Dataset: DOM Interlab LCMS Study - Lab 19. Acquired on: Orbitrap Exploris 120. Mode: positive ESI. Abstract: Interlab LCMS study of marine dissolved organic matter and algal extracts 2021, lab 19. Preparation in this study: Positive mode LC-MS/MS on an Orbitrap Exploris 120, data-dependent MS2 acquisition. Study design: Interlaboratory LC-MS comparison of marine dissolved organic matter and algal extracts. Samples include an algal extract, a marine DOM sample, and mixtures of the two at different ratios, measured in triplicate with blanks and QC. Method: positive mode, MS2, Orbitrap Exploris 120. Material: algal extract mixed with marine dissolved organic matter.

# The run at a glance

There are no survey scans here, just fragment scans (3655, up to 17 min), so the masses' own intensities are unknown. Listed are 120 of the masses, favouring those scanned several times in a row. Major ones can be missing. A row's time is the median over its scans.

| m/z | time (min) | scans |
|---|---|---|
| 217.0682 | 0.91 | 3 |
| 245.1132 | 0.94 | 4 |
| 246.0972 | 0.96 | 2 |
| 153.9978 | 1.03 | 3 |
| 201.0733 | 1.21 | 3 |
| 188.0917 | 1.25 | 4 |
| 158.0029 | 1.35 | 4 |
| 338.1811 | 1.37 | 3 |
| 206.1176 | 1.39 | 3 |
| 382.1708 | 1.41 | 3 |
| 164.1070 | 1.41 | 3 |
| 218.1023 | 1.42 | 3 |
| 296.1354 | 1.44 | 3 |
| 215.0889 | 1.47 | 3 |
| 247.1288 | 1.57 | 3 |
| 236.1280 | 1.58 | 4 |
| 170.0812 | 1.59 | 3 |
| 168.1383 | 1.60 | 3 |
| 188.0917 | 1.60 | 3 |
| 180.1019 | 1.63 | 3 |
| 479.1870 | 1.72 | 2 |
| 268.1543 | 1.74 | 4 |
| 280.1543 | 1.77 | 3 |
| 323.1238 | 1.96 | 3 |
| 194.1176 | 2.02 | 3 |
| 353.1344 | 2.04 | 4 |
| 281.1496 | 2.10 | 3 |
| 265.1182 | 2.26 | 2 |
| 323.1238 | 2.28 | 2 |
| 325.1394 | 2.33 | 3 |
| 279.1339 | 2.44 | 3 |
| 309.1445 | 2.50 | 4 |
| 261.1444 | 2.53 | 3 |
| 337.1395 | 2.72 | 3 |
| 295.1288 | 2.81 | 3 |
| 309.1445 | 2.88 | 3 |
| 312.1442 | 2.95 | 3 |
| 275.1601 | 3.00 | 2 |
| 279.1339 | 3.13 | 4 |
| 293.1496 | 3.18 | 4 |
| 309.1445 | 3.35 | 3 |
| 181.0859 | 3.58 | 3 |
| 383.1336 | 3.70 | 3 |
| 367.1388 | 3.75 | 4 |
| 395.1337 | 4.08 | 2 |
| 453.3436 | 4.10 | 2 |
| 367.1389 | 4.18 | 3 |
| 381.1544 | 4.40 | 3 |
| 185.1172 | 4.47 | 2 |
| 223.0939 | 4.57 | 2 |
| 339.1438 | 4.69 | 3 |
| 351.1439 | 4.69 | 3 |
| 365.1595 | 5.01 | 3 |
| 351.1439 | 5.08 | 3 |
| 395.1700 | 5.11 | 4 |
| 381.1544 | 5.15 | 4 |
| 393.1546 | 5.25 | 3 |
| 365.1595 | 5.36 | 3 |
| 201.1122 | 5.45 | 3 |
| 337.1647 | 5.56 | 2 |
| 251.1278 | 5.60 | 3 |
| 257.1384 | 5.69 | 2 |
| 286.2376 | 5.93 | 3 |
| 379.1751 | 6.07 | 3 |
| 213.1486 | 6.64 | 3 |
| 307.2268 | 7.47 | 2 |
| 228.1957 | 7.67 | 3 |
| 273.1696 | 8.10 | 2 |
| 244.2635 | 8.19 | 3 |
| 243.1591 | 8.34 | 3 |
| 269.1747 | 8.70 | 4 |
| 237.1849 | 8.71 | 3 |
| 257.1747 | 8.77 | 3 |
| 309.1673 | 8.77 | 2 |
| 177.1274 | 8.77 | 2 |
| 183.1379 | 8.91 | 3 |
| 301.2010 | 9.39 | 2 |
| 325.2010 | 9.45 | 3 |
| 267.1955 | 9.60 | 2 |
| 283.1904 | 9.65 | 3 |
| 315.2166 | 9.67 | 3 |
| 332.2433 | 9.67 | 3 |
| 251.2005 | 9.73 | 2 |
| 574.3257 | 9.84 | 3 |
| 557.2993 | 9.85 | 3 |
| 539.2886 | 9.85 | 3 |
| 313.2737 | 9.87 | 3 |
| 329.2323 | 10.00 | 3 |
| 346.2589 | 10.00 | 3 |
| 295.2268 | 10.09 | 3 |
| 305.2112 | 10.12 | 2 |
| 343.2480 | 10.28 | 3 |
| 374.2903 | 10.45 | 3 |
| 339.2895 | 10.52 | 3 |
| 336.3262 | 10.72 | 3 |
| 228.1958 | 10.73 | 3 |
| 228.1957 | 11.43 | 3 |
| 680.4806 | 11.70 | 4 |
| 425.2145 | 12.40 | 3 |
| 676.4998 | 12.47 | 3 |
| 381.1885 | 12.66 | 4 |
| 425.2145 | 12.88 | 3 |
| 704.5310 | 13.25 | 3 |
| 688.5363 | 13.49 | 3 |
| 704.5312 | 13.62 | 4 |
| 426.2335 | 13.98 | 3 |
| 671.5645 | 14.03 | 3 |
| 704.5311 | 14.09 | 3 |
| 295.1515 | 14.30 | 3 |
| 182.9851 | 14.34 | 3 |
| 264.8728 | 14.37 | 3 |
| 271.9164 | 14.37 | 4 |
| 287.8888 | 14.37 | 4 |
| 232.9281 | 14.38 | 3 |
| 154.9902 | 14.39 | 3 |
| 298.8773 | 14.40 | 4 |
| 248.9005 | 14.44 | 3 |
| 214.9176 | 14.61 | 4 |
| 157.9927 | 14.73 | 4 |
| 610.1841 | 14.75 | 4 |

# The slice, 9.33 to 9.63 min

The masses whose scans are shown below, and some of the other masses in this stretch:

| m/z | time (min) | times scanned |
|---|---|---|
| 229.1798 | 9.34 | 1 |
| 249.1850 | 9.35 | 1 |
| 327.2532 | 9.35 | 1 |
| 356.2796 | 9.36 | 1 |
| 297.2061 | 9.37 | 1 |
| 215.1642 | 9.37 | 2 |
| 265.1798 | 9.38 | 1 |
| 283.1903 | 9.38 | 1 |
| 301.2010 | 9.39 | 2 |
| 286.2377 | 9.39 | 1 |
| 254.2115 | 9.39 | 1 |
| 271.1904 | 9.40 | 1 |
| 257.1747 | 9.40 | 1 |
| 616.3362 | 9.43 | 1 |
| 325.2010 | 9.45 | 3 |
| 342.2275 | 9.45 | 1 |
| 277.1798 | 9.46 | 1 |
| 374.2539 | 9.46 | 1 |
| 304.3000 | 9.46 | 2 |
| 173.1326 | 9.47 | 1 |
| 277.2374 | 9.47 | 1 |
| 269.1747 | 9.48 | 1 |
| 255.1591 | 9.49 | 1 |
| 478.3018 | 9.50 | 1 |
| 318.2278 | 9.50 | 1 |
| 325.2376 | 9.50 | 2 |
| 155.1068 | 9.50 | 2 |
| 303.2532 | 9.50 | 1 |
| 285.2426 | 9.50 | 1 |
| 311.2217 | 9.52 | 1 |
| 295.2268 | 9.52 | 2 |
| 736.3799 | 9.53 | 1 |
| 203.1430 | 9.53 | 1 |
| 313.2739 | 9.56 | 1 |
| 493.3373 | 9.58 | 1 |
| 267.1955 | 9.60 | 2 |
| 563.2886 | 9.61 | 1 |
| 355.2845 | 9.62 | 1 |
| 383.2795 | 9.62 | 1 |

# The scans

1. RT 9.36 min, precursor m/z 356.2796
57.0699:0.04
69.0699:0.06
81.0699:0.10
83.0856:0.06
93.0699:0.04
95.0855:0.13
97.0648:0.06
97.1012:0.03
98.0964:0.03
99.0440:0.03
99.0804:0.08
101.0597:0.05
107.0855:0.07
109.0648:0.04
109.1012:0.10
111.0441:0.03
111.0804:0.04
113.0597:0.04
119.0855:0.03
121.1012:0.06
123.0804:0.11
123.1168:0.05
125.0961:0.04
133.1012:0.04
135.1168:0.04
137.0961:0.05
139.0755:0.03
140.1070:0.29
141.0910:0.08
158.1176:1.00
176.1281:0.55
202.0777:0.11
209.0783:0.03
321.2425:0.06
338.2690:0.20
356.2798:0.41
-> Composition C20H38NO4+; not identified further.
Peak formulas, by exact mass:
- 57.0699 = C4H9+
- 69.0699 = C5H9+
- 81.0699 = C6H9+
- 83.0856 = C6H11+
- 95.0855 = C7H11+
- 97.0648 = C6H9O+
- 99.0804 = C6H11O+
- 101.0597 = C5H9O2+
- 107.0855 = C8H11+
- 109.1012 = C8H13+
- 111.0804 = C7H11O+
- 113.0597 = C6H9O2+
- 123.1168 = C9H15+
- 140.1070 = C8H14NO+
- 141.0910 = C8H13O2+
- 158.1176 = C8H16NO2+
- 176.1281 = C8H18NO3+
- 321.2425 = C20H33O3+ (loss of H2O + NH3)
- 338.2690 = C20H36NO3+ (loss of H2O)
- 356.2798 = C20H38NO4+ (precursor)

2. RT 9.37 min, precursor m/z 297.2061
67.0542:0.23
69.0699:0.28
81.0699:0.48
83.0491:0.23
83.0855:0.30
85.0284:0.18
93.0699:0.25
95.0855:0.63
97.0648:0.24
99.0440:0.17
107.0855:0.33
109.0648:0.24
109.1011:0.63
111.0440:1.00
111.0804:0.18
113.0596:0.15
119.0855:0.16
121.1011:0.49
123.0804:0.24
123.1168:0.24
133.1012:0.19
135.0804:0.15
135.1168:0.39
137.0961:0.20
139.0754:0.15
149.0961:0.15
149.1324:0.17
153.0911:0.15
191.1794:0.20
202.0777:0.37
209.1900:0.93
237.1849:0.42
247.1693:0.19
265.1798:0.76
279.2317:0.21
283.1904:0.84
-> Composition C17H29O4+; not identified further.
Peak formulas, by exact mass:
- 67.0542 = C5H7+
- 69.0699 = C5H9+
- 81.0699 = C6H9+
- 83.0491 = C5H7O+
- 83.0855 = C6H11+
- 85.0284 = C4H5O2+
- 93.0699 = C7H9+
- 95.0855 = C7H11+
- 97.0648 = C6H9O+
- 99.0440 = C5H7O2+
- 107.0855 = C8H11+
- 109.0648 = C7H9O+
- 109.1011 = C8H13+
- 111.0440 = C6H7O2+
- 111.0804 = C7H11O+
- 113.0596 = C6H9O2+
- 119.0855 = C9H11+
- 123.1168 = C9H15+
- 133.1012 = C10H13+
- 135.0804 = C9H11O+
- 135.1168 = C10H15+
- 139.0754 = C8H11O2+
- 149.0961 = C10H13O+
- 149.1324 = C11H17+
- 153.0911 = C9H13O2+
- 191.1794 = C14H23+
- 209.1900 = C14H25O+ (loss of C3H4O3)
- 237.1849 = C15H25O2+ (loss of C2H4O2)
- 247.1693 = C16H23O2+
- 265.1798 = C16H25O3+ (loss of CH4O)
- 283.1904 = C16H27O4+ (loss of CH2)

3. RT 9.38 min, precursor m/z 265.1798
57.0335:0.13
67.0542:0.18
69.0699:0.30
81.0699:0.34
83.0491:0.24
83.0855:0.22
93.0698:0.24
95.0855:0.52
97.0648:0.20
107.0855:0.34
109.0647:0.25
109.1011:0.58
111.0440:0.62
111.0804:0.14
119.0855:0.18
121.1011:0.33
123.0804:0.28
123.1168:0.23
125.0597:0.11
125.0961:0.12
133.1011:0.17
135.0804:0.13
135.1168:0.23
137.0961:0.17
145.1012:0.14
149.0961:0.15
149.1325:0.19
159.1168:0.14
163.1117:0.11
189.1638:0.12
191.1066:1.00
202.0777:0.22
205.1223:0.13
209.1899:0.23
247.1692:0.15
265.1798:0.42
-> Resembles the [M+H]+ spectrum of Walleminone (C=C1CC(O)C(O)C(C)C(=O)CC2C1CC2(C)C, m/z 253.1798); the precursor differs by +C. So [M+H]+ of C16H24O3. Treat the relationship as a lead only.
Peak formulas, by exact mass:
- 67.0542 = C5H7+
- 69.0699 = C5H9+
- 81.0699 = C6H9+
- 83.0491 = C5H7O+
- 83.0855 = C6H11+
- 93.0698 = C7H9+
- 95.0855 = C7H11+
- 97.0648 = C6H9O+
- 107.0855 = C8H11+
- 109.0647 = C7H9O+
- 109.1011 = C8H13+
- 111.0440 = C6H7O2+
- 111.0804 = C7H11O+
- 119.0855 = C9H11+
- 123.1168 = C9H15+
- 125.0597 = C7H9O2+
- 125.0961 = C8H13O+
- 133.1011 = C10H13+
- 135.0804 = C9H11O+
- 135.1168 = C10H15+
- 145.1012 = C11H13+
- 149.0961 = C10H13O+
- 159.1168 = C12H15+
- 163.1117 = C11H15O+
- 189.1638 = C14H21+ (loss of C2H4O3)
- 191.1066 = C12H15O2+ (loss of C4H10O)
- 247.1692 = C16H23O2+ (loss of H2O)
- 265.1798 = C16H25O3+ (precursor)

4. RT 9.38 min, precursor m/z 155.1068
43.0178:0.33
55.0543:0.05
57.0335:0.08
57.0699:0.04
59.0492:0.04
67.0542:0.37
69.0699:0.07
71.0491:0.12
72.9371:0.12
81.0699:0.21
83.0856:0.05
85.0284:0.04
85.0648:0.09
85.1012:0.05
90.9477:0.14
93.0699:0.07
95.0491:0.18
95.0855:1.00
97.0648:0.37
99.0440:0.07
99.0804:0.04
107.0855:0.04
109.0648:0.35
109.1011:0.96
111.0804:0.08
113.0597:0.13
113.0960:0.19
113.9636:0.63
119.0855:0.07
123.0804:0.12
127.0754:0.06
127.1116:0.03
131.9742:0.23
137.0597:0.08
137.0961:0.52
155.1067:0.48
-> Ion C9H15O2+, likely [M+H]+ of C9H14O2; structure open.
Peak formulas, by exact mass:
- 43.0178 = C2H3O+
- 55.0543 = C4H7+
- 57.0335 = C3H5O+ (loss of C6H10O)
- 67.0542 = C5H7+ (loss of C4H8O2)
- 69.0699 = C5H9+ (loss of C4H6O2)
- 71.0491 = C4H7O+ (loss of C5H8O)
- 81.0699 = C6H9+ (loss of C3H6O2)
- 83.0856 = C6H11+ (loss of C3H4O2)
- 85.0648 = C5H9O+ (loss of C4H6O)
- 85.1012 = C6H13+ (loss of C3H2O2)
- 93.0699 = C7H9+ (loss of C2H6O2)
- 95.0491 = C6H7O+ (loss of C3H8O)
- 95.0855 = C7H11+ (loss of C2H4O2)
- 97.0648 = C6H9O+ (loss of C3H6O)
- 99.0440 = C5H7O2+ (loss of C4H8)
- 109.0648 = C7H9O+ (loss of C2H6O)
- 109.1011 = C8H13+ (loss of CH2O2)
- 111.0804 = C7H11O+ (loss of C2H4O)
- 113.0597 = C6H9O2+ (loss of C3H6)
- 113.0960 = C7H13O+ (loss of C2H2O)
- 119.0855 = C9H11+ (loss of 2 H2O)
- 127.0754 = C7H11O2+ (loss of C2H4)
- 155.1067 = C9H15O2+ (precursor)
Structure candidates for C9H14O2 [M+H]+, most likely first:
- 5-pentyl-3H-furan-2-one, CCCCCC1=CCC(=O)O1, p=0.12
- 2-(3-methylcyclohexen-1-yl)acetic acid, CC1C=C(CC(=O)O)CCC1, p=0.03
- none of these, p=0.85

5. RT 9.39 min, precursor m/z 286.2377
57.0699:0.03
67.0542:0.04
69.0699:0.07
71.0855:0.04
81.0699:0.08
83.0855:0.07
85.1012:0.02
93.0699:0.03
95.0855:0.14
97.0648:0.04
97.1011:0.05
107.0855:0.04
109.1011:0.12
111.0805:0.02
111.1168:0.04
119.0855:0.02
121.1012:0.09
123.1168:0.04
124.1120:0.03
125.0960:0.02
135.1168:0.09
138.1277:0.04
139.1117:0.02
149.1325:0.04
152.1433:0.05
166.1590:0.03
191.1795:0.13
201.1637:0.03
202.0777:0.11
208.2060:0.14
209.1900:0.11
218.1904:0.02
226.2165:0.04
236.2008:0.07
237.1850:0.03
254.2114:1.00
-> Ion C16H32NO3+, likely [M+H]+ of C16H31NO3; structure open.
Peak formulas, by exact mass:
- 67.0542 = C5H7+
- 69.0699 = C5H9+
- 81.0699 = C6H9+
- 83.0855 = C6H11+
- 95.0855 = C7H11+
- 97.1011 = C7H13+
- 109.1011 = C8H13+
- 111.1168 = C8H15+
- 135.1168 = C10H15+
- 149.1325 = C11H17+
- 152.1433 = C10H18N+
- 191.1795 = C14H23+
- 208.2060 = C14H26N+ (loss of C2H6O3)
- 209.1900 = C14H25O+ (loss of C2H7NO2)
- 226.2165 = C14H28NO+ (loss of C2H4O2)
- 236.2008 = C15H26NO+
- 254.2114 = C15H28NO2+ (loss of CH4O)

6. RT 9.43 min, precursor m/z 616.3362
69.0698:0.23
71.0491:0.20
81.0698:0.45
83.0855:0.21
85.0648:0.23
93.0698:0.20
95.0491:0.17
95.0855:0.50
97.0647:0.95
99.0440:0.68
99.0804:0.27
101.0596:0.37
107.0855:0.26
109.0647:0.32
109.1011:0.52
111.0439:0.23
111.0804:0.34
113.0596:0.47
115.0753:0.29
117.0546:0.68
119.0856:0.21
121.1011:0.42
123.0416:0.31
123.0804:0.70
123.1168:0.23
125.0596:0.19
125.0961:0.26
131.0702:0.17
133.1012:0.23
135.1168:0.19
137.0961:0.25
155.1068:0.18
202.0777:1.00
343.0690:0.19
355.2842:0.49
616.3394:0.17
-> Ion formula probably C27H54NO12S+. Another ion of the same compound would help confirm this.
Peak formulas, by exact mass:
- 69.0698 = C5H9+
- 71.0491 = C4H7O+
- 81.0698 = C6H9+
- 83.0855 = C6H11+
- 85.0648 = C5H9O+
- 93.0698 = C7H9+
- 95.0491 = C6H7O+
- 95.0855 = C7H11+
- 97.0647 = C6H9O+
- 99.0440 = C5H7O2+
- 99.0804 = C6H11O+
- 101.0596 = C5H9O2+
- 107.0855 = C8H11+
- 109.0647 = C7H9O+
- 109.1011 = C8H13+
- 111.0439 = C6H7O2+
- 111.0804 = C7H11O+
- 113.0596 = C6H9O2+
- 115.0753 = C6H11O2+
- 117.0546 = C5H9O3+
- 119.0856 = C9H11+
- 123.1168 = C9H15+
- 125.0596 = C7H9O2+
- 125.0961 = C8H13O+
- 131.0702 = C6H11O3+
- 133.1012 = C10H13+
- 135.1168 = C10H15+
- 155.1068 = C9H15O2+
- 343.0690 = C11H19O10S+
- 355.2842 = C21H39O4+
- 616.3394 = C27H54NO12S+ (precursor)

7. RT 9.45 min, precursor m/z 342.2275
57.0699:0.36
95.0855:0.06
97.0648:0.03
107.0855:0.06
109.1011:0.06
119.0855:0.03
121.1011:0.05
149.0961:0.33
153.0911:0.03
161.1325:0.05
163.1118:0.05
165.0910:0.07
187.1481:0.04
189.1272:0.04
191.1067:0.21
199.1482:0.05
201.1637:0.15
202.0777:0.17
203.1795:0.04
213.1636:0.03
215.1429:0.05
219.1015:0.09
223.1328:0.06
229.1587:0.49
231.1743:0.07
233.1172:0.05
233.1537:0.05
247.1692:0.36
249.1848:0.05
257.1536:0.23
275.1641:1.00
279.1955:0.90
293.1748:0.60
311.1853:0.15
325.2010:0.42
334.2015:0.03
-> Ion C18H32NO5+, likely [M+NH4]+ of C18H28O5; structure open.
Peak formulas, by exact mass:
- 57.0699 = C4H9+
- 95.0855 = C7H11+
- 107.0855 = C8H11+
- 109.1011 = C8H13+
- 149.0961 = C10H13O+
- 161.1325 = C12H17+
- 163.1118 = C11H15O+
- 165.0910 = C10H13O2+
- 187.1481 = C14H19+
- 199.1482 = C15H19+
- 201.1637 = C15H21+
- 203.1795 = C15H23+
- 215.1429 = C15H19O+
- 223.1328 = C13H19O3+
- 229.1587 = C16H21O+
- 231.1743 = C16H23O+
- 233.1537 = C15H21O2+
- 247.1692 = C16H23O2+
- 249.1848 = C16H25O2+ (loss of C2H7NO3)
- 257.1536 = C17H21O2+
- 275.1641 = C17H23O3+
- 279.1955 = C17H27O3+ (loss of CH5NO2)
- 293.1748 = C17H25O4+
- 311.1853 = C17H27O5+ (loss of CH5N)
- 325.2010 = C18H29O5+ (loss of NH3)

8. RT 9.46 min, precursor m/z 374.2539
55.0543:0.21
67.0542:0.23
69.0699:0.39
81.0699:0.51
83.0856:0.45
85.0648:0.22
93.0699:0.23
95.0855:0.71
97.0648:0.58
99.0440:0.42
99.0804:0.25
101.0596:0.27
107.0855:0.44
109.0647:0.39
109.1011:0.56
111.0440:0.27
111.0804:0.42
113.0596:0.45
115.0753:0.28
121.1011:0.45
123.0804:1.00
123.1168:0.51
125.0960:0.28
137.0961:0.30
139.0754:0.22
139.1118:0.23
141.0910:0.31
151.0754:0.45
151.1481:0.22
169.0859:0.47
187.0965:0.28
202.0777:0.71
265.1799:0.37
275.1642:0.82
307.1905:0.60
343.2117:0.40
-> Ion C19H36NO6+, likely [M+NH4]+ of C19H32O6; structure open.
Peak formulas, by exact mass:
- 55.0543 = C4H7+
- 67.0542 = C5H7+
- 69.0699 = C5H9+
- 81.0699 = C6H9+
- 83.0856 = C6H11+
- 85.0648 = C5H9O+
- 93.0699 = C7H9+
- 95.0855 = C7H11+
- 97.0648 = C6H9O+
- 99.0440 = C5H7O2+
- 99.0804 = C6H11O+
- 101.0596 = C5H9O2+
- 107.0855 = C8H11+
- 109.0647 = C7H9O+
- 109.1011 = C8H13+
- 111.0440 = C6H7O2+
- 111.0804 = C7H11O+
- 113.0596 = C6H9O2+
- 115.0753 = C6H11O2+
- 123.1168 = C9H15+
- 125.0960 = C8H13O+
- 139.0754 = C8H11O2+
- 139.1118 = C9H15O+
- 141.0910 = C8H13O2+
- 151.0754 = C9H11O2+
- 151.1481 = C11H19+
- 169.0859 = C9H13O3+
- 187.0965 = C9H15O4+
- 265.1799 = C16H25O3+
- 275.1642 = C17H23O3+
- 307.1905 = C18H27O4+
- 343.2117 = C18H31O6+ (loss of CH5N)

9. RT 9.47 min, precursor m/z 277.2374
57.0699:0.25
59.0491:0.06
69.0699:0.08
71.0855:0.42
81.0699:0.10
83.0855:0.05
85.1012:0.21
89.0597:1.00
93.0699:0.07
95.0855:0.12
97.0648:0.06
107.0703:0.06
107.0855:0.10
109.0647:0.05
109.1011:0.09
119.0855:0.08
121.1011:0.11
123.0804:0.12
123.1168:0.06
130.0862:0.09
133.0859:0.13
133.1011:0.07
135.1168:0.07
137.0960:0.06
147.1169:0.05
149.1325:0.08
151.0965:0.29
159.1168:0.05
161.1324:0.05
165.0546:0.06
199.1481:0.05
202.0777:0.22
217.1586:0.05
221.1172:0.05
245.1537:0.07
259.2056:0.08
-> Tentatively 2-[2-(2-nonoxyethoxy)ethoxy]ethanol, CCCCCCCCCOCCOCCOCCO (C15H32O4, [M+H]+). Likely class: Organooxygen compounds.
Peak formulas, by exact mass:
- 57.0699 = C4H9+
- 59.0491 = C3H7O+
- 69.0699 = C5H9+
- 71.0855 = C5H11+
- 81.0699 = C6H9+
- 83.0855 = C6H11+
- 85.1012 = C6H13+
- 93.0699 = C7H9+
- 95.0855 = C7H11+
- 97.0648 = C6H9O+
- 107.0703 = C4H11O3+
- 107.0855 = C8H11+
- 109.0647 = C7H9O+
- 109.1011 = C8H13+
- 119.0855 = C9H11+
- 123.1168 = C9H15+
- 133.1011 = C10H13+
- 135.1168 = C10H15+
- 147.1169 = C11H15+
- 149.1325 = C11H17+
- 151.0965 = C6H15O4+
- 161.1324 = C12H17+
Structure candidates for C15H32O4 [M+H]+, most likely first:
- 2-[2-(2-nonoxyethoxy)ethoxy]ethanol, CCCCCCCCCOCCOCCOCCO, p=0.56
- none of these, p=0.44

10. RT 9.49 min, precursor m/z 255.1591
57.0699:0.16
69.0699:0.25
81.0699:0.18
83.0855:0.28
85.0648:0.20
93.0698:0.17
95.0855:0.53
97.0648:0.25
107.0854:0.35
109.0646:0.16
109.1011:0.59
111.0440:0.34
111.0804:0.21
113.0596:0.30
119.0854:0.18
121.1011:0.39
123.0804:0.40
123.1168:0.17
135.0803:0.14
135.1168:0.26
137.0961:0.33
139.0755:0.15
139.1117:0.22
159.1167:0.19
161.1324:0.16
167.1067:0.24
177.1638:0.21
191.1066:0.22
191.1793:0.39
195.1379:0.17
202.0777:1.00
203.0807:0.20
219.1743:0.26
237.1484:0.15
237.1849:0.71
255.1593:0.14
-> Ion C14H23O4+, likely [M+H]+ of C14H22O4; structure open.
Peak formulas, by exact mass:
- 57.0699 = C4H9+
- 69.0699 = C5H9+
- 81.0699 = C6H9+
- 83.0855 = C6H11+
- 85.0648 = C5H9O+
- 93.0698 = C7H9+
- 95.0855 = C7H11+
- 97.0648 = C6H9O+
- 107.0854 = C8H11+
- 109.0646 = C7H9O+
- 109.1011 = C8H13+
- 111.0440 = C6H7O2+
- 111.0804 = C7H11O+
- 113.0596 = C6H9O2+
- 119.0854 = C9H11+
- 123.1168 = C9H15+
- 135.0803 = C9H11O+
- 135.1168 = C10H15+
- 139.0755 = C8H11O2+
- 139.1117 = C9H15O+
- 159.1167 = C12H15+
- 161.1324 = C12H17+ (loss of C2H6O4)
- 167.1067 = C10H15O2+ (loss of C4H8O2)
- 177.1638 = C13H21+ (loss of CH2O4)
- 191.1066 = C12H15O2+
- 195.1379 = C12H19O2+ (loss of C2H4O2)
- 237.1484 = C14H21O3+ (loss of H2O)
- 255.1593 = C14H23O4+ (precursor)

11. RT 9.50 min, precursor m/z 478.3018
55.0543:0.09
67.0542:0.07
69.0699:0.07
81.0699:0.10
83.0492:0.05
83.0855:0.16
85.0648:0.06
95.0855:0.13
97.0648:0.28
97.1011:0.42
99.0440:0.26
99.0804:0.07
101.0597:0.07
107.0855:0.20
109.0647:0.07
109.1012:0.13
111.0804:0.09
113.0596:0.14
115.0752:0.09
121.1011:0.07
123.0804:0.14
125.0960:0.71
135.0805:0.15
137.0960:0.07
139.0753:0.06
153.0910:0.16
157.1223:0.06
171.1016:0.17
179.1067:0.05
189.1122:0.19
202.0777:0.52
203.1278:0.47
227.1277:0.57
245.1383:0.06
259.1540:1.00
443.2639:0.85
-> Ion C23H44NO9+, likely [M+NH4]+ of C23H40O9; structure open.
Peak formulas, by exact mass:
- 55.0543 = C4H7+
- 67.0542 = C5H7+
- 69.0699 = C5H9+
- 81.0699 = C6H9+
- 83.0492 = C5H7O+
- 83.0855 = C6H11+
- 85.0648 = C5H9O+
- 95.0855 = C7H11+
- 97.0648 = C6H9O+
- 97.1011 = C7H13+
- 99.0440 = C5H7O2+
- 99.0804 = C6H11O+
- 101.0597 = C5H9O2+
- 107.0855 = C8H11+
- 109.0647 = C7H9O+
- 109.1012 = C8H13+
- 111.0804 = C7H11O+
- 113.0596 = C6H9O2+
- 115.0752 = C6H11O2+
- 125.0960 = C8H13O+
- 135.0805 = C9H11O+
- 139.0753 = C8H11O2+
- 153.0910 = C9H13O2+
- 157.1223 = C9H17O2+
- 171.1016 = C9H15O3+
- 179.1067 = C11H15O2+
- 189.1122 = C9H17O4+
- 203.1278 = C10H19O4+
- 227.1277 = C12H19O4+
- 245.1383 = C12H21O5+
- 259.1540 = C13H23O5+
- 443.2639 = C23H39O8+ (loss of H2O + NH3)

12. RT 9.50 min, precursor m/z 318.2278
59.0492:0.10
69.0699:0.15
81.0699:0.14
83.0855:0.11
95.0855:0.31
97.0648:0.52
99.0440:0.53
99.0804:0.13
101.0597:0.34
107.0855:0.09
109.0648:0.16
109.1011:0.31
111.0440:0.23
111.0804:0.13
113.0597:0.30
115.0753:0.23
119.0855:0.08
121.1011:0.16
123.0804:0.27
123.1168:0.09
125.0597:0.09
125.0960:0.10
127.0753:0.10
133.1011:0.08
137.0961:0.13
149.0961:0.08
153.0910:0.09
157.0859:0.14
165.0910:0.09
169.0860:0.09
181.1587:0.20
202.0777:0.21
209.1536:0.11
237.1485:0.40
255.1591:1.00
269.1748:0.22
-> Ion C16H32NO5+, likely [M+NH4]+ of C16H28O5; structure open.
Peak formulas, by exact mass:
- 59.0492 = C3H7O+
- 69.0699 = C5H9+
- 81.0699 = C6H9+
- 83.0855 = C6H11+
- 95.0855 = C7H11+
- 97.0648 = C6H9O+
- 99.0440 = C5H7O2+
- 99.0804 = C6H11O+
- 101.0597 = C5H9O2+
- 107.0855 = C8H11+
- 109.0648 = C7H9O+
- 109.1011 = C8H13+
- 111.0440 = C6H7O2+
- 111.0804 = C7H11O+
- 113.0597 = C6H9O2+
- 115.0753 = C6H11O2+
- 119.0855 = C9H11+
- 123.1168 = C9H15+
- 125.0597 = C7H9O2+
- 125.0960 = C8H13O+
- 127.0753 = C7H11O2+
- 133.1011 = C10H13+
- 149.0961 = C10H13O+
- 153.0910 = C9H13O2+
- 157.0859 = C8H13O3+
- 165.0910 = C10H13O2+
- 169.0860 = C9H13O3+
- 181.1587 = C12H21O+
- 209.1536 = C13H21O2+
- 237.1485 = C14H21O3+
- 255.1591 = C14H23O4+
- 269.1748 = C15H25O4+

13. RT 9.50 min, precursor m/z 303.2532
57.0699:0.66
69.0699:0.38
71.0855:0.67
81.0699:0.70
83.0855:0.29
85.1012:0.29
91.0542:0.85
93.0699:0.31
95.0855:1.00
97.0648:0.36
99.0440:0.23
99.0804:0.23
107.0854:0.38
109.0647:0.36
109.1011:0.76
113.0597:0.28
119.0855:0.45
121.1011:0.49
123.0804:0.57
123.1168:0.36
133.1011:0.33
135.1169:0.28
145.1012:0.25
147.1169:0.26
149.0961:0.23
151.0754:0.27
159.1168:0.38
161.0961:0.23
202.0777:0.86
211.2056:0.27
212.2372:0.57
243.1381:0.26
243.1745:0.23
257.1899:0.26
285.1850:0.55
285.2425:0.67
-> Ion C17H35O4+, likely [M+H]+ of C17H34O4; structure open.
Peak formulas, by exact mass:
- 57.0699 = C4H9+
- 69.0699 = C5H9+
- 71.0855 = C5H11+
- 81.0699 = C6H9+
- 83.0855 = C6H11+
- 85.1012 = C6H13+
- 91.0542 = C7H7+
- 93.0699 = C7H9+
- 95.0855 = C7H11+
- 97.0648 = C6H9O+
- 99.0440 = C5H7O2+
- 99.0804 = C6H11O+
- 107.0854 = C8H11+
- 109.0647 = C7H9O+
- 109.1011 = C8H13+
- 113.0597 = C6H9O2+
- 119.0855 = C9H11+
- 123.1168 = C9H15+
- 133.1011 = C10H13+
- 135.1169 = C10H15+
- 145.1012 = C11H13+
- 147.1169 = C11H15+
- 149.0961 = C10H13O+
- 159.1168 = C12H15+
- 211.2056 = C14H27O+ (loss of C3H8O3)
- 285.2425 = C17H33O3+ (loss of H2O)

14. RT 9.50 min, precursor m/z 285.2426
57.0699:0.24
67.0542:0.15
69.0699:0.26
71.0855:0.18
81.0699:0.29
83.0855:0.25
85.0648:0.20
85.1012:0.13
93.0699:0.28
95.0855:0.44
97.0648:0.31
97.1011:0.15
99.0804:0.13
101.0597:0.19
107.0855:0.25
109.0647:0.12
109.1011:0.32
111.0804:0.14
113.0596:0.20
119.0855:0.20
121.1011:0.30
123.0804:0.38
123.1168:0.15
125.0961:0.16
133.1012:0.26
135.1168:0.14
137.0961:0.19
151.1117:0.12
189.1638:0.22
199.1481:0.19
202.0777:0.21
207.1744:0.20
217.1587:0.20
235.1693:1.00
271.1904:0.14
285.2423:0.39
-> Appears at about the same time as scan 13, and the two masses fit one molecule, C17H34O4, as [M+H]+ there and [M+H-H2O]+ here. The ion is then C17H33O3+.
Peak formulas, by exact mass:
- 57.0699 = C4H9+
- 67.0542 = C5H7+
- 69.0699 = C5H9+
- 71.0855 = C5H11+
- 81.0699 = C6H9+
- 83.0855 = C6H11+
- 85.0648 = C5H9O+
- 85.1012 = C6H13+
- 93.0699 = C7H9+
- 95.0855 = C7H11+
- 97.0648 = C6H9O+
- 97.1011 = C7H13+
- 99.0804 = C6H11O+
- 101.0597 = C5H9O2+
- 107.0855 = C8H11+
- 109.0647 = C7H9O+
- 109.1011 = C8H13+
- 111.0804 = C7H11O+
- 113.0596 = C6H9O2+
- 119.0855 = C9H11+
- 123.1168 = C9H15+
- 125.0961 = C8H13O+
- 133.1012 = C10H13+
- 135.1168 = C10H15+
- 151.1117 = C10H15O+
- 189.1638 = C14H21+
- 207.1744 = C14H23O+
- 285.2423 = C17H33O3+ (precursor)

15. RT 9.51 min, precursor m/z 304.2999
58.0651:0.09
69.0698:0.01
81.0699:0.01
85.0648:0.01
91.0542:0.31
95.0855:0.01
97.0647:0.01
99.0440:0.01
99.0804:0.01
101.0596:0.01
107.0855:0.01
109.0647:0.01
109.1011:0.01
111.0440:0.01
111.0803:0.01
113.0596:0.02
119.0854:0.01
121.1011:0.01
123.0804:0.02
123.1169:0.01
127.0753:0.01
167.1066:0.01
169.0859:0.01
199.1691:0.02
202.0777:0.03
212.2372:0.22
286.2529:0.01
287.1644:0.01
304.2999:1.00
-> [M]+ of C21H38N: Benzododecinium, CCCCCCCCCCCC[N+](C)(C)Cc1ccccc1, or an isomer much like it.
Peak formulas, by exact mass:
- 58.0651 = C3H8N+
- 91.0542 = C7H7+
- 95.0855 = C7H11+
- 212.2372 = C14H30N+ (loss of C7H8)
- 304.2999 = C21H38N+ (precursor)

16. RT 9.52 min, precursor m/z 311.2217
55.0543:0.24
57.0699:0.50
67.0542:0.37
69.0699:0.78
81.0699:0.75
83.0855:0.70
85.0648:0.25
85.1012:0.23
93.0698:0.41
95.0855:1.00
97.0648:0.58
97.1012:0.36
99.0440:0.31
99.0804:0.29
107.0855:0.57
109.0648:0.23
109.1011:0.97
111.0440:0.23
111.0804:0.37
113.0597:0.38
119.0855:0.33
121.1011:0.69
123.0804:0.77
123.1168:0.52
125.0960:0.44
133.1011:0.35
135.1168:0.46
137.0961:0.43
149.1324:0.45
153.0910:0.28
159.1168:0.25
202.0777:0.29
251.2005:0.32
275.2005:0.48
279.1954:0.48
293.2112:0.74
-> Level 3: related to FA 18:2;O, with +O -H2 (+13.9793 Da). Ion C18H31O4+, neutral C18H30O4. The scaffold is a hypothesis.
Peak formulas, by exact mass:
- 55.0543 = C4H7+
- 57.0699 = C4H9+
- 67.0542 = C5H7+
- 69.0699 = C5H9+
- 81.0699 = C6H9+
- 83.0855 = C6H11+
- 85.0648 = C5H9O+
- 85.1012 = C6H13+
- 93.0698 = C7H9+
- 95.0855 = C7H11+
- 97.0648 = C6H9O+
- 97.1012 = C7H13+
- 99.0440 = C5H7O2+
- 99.0804 = C6H11O+
- 107.0855 = C8H11+
- 109.0648 = C7H9O+
- 109.1011 = C8H13+
- 111.0440 = C6H7O2+
- 111.0804 = C7H11O+
- 113.0597 = C6H9O2+
- 119.0855 = C9H11+
- 123.1168 = C9H15+
- 125.0960 = C8H13O+
- 133.1011 = C10H13+
- 135.1168 = C10H15+
- 149.1324 = C11H17+
- 153.0910 = C9H13O2+
- 159.1168 = C12H15+
- 275.2005 = C18H27O2+ (loss of 2 H2O)
- 293.2112 = C18H29O3+ (loss of H2O)

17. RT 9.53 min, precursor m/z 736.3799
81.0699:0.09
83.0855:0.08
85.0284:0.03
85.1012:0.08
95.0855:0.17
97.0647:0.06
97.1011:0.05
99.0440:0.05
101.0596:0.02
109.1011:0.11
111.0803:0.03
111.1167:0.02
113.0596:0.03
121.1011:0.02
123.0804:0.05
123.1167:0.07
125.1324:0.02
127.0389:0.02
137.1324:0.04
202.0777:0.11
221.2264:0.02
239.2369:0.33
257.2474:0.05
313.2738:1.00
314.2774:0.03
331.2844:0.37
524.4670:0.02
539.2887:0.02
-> Small ions: 123.1167 C9H15+, 109.1011 C8H13+, 97.1011 C7H13+, 97.0647 C6H9O+, 95.0855 C7H11+, 85.1012 C6H13+, 83.0855 C6H11+, 81.0699 C6H9+. Tentative formulas, best first: C40H54N3O10+ 0.11.

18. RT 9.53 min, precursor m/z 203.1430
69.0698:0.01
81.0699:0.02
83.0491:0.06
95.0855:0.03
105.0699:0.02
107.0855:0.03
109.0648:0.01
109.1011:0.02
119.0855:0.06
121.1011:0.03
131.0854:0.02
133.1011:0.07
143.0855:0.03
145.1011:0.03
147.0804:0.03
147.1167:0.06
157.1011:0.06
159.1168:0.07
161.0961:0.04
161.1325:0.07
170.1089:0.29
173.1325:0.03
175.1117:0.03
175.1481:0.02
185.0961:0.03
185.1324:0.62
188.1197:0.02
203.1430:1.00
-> Composition C14H19O+; not identified further.
Peak formulas, by exact mass:
- 83.0491 = C5H7O+
- 95.0855 = C7H11+
- 107.0855 = C8H11+ (loss of C6H8O)
- 119.0855 = C9H11+ (loss of C5H8O)
- 133.1011 = C10H13+ (loss of C4H6O)
- 143.0855 = C11H11+ (loss of C3H8O)
- 145.1011 = C11H13+ (loss of C3H6O)
- 147.0804 = C10H11O+ (loss of C4H8)
- 147.1167 = C11H15+ (loss of C3H4O)
- 157.1011 = C12H13+ (loss of C2H6O)
- 159.1168 = C12H15+ (loss of C2H4O)
- 161.0961 = C11H13O+ (loss of C3H6)
- 161.1325 = C12H17+ (loss of C2H2O)
- 170.1089 = C13H14+•
- 173.1325 = C13H17+ (loss of CH2O)
- 175.1117 = C12H15O+ (loss of C2H4)
- 185.1324 = C14H17+ (loss of H2O)
- 203.1430 = C14H19O+ (precursor)

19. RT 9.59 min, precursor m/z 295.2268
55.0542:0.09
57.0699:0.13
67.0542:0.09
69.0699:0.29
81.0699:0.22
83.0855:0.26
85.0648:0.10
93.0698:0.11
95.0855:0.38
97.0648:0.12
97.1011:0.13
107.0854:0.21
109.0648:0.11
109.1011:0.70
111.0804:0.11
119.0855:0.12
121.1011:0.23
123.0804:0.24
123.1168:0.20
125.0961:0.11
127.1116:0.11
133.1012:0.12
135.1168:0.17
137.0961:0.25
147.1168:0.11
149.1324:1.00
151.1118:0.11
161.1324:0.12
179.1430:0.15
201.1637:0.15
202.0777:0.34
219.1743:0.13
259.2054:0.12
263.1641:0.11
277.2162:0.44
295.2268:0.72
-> Composition C18H31O3+; not identified further.
Peak formulas, by exact mass:
- 55.0542 = C4H7+
- 57.0699 = C4H9+
- 67.0542 = C5H7+
- 69.0699 = C5H9+
- 81.0699 = C6H9+
- 83.0855 = C6H11+
- 85.0648 = C5H9O+
- 93.0698 = C7H9+
- 95.0855 = C7H11+
- 97.0648 = C6H9O+
- 97.1011 = C7H13+
- 107.0854 = C8H11+
- 109.0648 = C7H9O+
- 109.1011 = C8H13+
- 111.0804 = C7H11O+
- 119.0855 = C9H11+
- 123.1168 = C9H15+
- 125.0961 = C8H13O+
- 127.1116 = C8H15O+
- 133.1012 = C10H13+
- 135.1168 = C10H15+
- 147.1168 = C11H15+
- 149.1324 = C11H17+
- 151.1118 = C10H15O+
- 161.1324 = C12H17+
- 179.1430 = C12H19O+
- 201.1637 = C15H21+
- 219.1743 = C15H23O+ (loss of C3H8O2)
- 259.2054 = C18H27O+ (loss of 2 H2O)
- 277.2162 = C18H29O2+ (loss of H2O)
- 295.2268 = C18H31O3+ (precursor)

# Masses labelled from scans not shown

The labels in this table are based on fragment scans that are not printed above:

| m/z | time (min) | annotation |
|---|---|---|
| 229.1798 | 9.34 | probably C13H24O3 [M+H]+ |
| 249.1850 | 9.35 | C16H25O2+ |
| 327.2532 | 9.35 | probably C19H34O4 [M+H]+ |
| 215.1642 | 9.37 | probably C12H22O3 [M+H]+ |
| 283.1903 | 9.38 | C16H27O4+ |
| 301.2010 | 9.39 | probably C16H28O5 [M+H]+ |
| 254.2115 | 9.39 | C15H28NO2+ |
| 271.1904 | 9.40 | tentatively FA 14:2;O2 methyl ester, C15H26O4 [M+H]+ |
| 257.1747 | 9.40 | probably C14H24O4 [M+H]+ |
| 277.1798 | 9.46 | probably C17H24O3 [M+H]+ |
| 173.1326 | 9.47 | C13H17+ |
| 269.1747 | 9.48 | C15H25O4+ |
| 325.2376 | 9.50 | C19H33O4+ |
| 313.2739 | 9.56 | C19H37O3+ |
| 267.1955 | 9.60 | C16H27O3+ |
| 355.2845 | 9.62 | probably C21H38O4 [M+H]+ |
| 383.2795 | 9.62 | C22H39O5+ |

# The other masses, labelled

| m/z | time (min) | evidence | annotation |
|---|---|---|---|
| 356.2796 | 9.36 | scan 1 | C20H38NO4+ |
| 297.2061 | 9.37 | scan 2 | C17H29O4+ |
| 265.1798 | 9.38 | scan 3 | probably C16H24O3 [M+H]+ |
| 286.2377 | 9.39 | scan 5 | probably C16H31NO3 [M+H]+ |
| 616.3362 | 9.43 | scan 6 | tentatively C27H54NO12S+ |
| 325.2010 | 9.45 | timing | probably [M+H]+ of the molecule that gives 342.2275 (C18H28O5) |
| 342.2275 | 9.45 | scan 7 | probably C18H28O5 [M+NH4]+ |
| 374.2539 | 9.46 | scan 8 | probably C19H32O6 [M+NH4]+ |
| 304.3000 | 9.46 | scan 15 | Benzododecinium or an isomer, C21H38N [M]+, usually a lab contaminant |
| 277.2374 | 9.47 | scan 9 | tentatively 2-[2-(2-nonoxyethoxy)ethoxy]ethanol, C15H32O4 [M+H]+, usually a lab contaminant |
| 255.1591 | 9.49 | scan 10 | probably C14H22O4 [M+H]+ |
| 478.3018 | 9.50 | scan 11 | probably C23H40O9 [M+NH4]+ |
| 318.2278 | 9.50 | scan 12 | probably C16H28O5 [M+NH4]+ |
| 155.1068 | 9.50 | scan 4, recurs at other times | probably C9H14O2 [M+H]+ (perhaps background, or a peak's tail) |
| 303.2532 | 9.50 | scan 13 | probably C17H34O4 [M+H]+ |
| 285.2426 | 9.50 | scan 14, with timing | probably [M+H-H2O]+ of the molecule that gives 303.2532 (C17H34O4) |
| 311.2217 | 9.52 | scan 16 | C18H31O4+ |
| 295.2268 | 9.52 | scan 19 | C18H31O3+ |
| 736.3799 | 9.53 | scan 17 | unknown |
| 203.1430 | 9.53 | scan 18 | C14H19O+ |
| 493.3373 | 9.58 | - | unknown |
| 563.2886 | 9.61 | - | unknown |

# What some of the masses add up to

- At 9.45 min, 2 masses probably come from one molecule, C18H28O5: 342.2275 [M+NH4]+ and 325.2010 [M+H]+.
- At 9.50 min, 2 masses probably come from one molecule, C17H34O4: 303.2532 [M+H]+ and 285.2426 [M+H-H2O]+.